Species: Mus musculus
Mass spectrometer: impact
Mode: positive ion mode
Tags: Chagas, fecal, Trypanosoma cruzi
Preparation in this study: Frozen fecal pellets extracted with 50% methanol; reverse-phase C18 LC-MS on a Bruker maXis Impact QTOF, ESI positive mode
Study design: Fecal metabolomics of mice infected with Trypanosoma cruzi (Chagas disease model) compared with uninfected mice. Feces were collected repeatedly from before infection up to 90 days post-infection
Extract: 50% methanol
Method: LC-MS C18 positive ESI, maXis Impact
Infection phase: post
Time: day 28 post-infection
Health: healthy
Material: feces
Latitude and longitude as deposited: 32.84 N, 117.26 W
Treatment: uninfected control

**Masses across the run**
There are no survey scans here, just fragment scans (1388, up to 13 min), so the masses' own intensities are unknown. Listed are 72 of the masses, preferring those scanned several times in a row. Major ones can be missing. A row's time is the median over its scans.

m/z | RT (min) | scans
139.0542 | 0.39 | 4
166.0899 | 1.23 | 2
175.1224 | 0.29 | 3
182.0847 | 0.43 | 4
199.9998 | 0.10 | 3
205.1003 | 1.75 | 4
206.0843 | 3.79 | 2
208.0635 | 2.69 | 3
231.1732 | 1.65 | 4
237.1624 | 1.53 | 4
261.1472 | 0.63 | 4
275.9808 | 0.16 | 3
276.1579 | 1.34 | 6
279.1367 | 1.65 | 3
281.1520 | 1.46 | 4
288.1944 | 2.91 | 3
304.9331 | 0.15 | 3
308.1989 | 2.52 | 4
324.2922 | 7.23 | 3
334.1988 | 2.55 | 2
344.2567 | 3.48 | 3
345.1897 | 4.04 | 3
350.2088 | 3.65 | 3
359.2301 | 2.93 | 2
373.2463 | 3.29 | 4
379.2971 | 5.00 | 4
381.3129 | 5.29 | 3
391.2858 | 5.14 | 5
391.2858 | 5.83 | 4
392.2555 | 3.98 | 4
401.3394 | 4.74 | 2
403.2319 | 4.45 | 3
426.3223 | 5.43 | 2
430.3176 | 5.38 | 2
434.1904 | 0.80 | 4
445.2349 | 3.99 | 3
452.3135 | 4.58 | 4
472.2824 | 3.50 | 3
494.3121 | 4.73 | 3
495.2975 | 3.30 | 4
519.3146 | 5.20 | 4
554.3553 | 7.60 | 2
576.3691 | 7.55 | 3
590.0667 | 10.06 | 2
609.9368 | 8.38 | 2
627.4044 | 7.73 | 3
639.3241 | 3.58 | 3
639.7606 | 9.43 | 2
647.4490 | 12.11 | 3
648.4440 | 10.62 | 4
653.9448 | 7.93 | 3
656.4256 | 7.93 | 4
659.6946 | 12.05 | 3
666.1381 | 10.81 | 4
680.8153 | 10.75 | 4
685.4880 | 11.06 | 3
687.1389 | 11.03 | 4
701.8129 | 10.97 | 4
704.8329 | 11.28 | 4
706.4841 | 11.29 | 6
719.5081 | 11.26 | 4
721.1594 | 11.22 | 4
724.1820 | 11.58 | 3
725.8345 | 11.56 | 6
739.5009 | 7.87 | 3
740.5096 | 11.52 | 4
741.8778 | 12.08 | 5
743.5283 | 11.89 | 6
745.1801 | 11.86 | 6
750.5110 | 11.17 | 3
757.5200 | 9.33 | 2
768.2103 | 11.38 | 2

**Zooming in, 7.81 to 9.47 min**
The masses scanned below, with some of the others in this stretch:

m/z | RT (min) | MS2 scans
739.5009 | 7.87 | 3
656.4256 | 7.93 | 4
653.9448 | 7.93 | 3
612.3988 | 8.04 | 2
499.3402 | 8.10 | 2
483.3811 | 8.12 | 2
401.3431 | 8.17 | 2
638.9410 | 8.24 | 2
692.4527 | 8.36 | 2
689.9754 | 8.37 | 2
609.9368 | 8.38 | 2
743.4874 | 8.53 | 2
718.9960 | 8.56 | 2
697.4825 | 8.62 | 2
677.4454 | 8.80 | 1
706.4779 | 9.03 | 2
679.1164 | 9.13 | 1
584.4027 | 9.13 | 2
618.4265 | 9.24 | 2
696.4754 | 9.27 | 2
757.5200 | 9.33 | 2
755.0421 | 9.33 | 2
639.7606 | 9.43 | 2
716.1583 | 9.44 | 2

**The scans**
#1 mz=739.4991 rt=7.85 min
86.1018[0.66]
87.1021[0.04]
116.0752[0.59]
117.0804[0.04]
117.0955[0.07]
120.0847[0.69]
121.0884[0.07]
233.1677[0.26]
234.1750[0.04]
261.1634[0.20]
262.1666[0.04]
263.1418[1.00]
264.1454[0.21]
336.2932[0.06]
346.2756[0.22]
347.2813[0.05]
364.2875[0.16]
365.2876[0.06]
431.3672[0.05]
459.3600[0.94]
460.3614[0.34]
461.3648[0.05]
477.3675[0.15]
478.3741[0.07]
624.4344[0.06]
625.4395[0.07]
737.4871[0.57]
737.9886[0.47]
Likely formula C42H66N4O7 ([M+H]+, ion C42H67N4O7+). Class: Carboxylic acids and derivatives. A better scan would help confirm this.
Peaks: 233.1677: C14H21N2O+; 263.1418: C14H19N2O3+; 336.2932: C21H38NO2+; 346.2756: C22H36NO2+; 364.2875: C22H38NO3+; 365.2876: C26H37O+; 477.3675: C23H49N4O6+

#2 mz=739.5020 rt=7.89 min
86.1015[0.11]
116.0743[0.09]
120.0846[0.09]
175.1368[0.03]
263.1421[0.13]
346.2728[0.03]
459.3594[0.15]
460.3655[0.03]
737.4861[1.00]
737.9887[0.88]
Ion formula C42H67N4O7+; adduct and structure open. A better scan would help confirm this.

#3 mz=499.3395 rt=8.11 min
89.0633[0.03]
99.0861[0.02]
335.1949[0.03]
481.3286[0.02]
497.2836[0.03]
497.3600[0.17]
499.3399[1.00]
Best ion formula, uncertain: C29H48NaO5+.

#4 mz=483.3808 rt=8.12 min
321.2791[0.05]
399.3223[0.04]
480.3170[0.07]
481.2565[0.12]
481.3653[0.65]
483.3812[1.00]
Best ion formula, uncertain: C30H52NaO3+. A better scan would help confirm this.

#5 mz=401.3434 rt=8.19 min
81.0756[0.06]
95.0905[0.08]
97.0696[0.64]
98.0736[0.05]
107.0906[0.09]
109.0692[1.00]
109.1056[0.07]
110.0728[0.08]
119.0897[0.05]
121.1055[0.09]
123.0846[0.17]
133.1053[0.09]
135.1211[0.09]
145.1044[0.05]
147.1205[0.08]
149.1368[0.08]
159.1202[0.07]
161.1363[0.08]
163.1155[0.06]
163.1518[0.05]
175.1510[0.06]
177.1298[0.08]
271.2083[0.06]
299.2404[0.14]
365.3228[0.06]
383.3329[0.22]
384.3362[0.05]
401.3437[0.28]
Likely formula C27H44O2 ([M+H]+, ion C27H45O2+). Much of the strong signal is not assigned to this ion.

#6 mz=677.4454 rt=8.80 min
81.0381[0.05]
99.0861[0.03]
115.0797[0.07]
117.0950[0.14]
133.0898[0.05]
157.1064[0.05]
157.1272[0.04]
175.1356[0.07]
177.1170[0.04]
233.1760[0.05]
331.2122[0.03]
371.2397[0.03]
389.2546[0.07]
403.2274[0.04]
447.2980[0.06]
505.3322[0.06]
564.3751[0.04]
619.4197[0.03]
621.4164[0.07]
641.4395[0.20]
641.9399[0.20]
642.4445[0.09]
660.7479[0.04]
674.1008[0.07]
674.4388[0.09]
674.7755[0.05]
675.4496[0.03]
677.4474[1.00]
No formula scored well. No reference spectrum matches.

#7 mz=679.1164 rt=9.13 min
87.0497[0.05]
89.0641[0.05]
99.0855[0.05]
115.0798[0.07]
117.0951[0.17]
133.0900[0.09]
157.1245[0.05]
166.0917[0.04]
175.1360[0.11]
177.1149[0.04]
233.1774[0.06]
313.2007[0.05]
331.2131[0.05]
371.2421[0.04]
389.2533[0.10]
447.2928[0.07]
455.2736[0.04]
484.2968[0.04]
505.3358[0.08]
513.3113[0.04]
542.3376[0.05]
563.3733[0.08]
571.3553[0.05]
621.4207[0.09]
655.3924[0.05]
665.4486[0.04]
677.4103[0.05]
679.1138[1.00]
No formula scored well. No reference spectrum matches.

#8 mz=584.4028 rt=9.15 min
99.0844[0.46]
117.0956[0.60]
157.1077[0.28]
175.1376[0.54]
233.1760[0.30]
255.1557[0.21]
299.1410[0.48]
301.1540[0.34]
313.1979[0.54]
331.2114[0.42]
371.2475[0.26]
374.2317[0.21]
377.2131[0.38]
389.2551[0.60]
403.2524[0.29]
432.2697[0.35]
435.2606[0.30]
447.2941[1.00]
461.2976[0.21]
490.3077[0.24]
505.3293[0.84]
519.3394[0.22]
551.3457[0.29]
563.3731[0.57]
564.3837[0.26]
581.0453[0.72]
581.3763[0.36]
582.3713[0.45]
Best ion formula, uncertain: C28H58NO11+. This spectrum alone may not be enough to confirm it. Much of the strong signal is not assigned to this ion.

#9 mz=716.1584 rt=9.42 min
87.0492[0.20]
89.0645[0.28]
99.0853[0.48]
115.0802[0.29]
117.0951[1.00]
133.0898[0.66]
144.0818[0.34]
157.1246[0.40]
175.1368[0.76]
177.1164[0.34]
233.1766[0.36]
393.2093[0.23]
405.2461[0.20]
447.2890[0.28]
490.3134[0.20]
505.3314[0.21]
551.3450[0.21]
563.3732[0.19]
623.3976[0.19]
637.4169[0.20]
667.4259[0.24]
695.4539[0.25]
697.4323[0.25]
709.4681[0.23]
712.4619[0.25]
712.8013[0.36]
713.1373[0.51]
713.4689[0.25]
No formula scored well. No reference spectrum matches.

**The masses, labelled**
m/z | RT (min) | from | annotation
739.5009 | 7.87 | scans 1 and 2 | probably C42H66N4O7 [M+H]+
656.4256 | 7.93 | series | likely an ethoxylated polymer, in a series with steps of C2H4O
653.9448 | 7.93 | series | likely an ethoxylated polymer, in a series with steps of C2H4O
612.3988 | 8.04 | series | likely an ethoxylated polymer, in a series with steps of C2H4O
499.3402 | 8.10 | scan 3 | tentatively C29H48NaO5+
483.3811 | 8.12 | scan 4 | tentatively C30H52NaO3+
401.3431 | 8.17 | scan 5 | probably C27H44O2 [M+H]+ (the spectrum may be mixed)
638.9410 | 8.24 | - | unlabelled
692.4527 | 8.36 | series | likely an ethoxylated polymer, in a series with steps of C2H4O
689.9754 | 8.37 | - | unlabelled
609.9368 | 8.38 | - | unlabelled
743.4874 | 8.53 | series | likely an ethoxylated polymer, in a series with steps of C2H4O
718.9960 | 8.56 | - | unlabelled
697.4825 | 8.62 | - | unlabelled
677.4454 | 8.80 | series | likely an ethoxylated polymer, in a series with steps of C2H4O
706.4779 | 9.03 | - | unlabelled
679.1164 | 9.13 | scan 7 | unlabelled
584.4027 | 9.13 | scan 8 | tentatively C28H58NO11+ (the spectrum may be mixed), in a PEG-type series, so probably a contaminant
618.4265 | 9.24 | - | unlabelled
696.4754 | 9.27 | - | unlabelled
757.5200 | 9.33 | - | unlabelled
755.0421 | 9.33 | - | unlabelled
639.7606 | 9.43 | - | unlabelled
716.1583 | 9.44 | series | likely an ethoxylated polymer, in a series with steps of C2H4O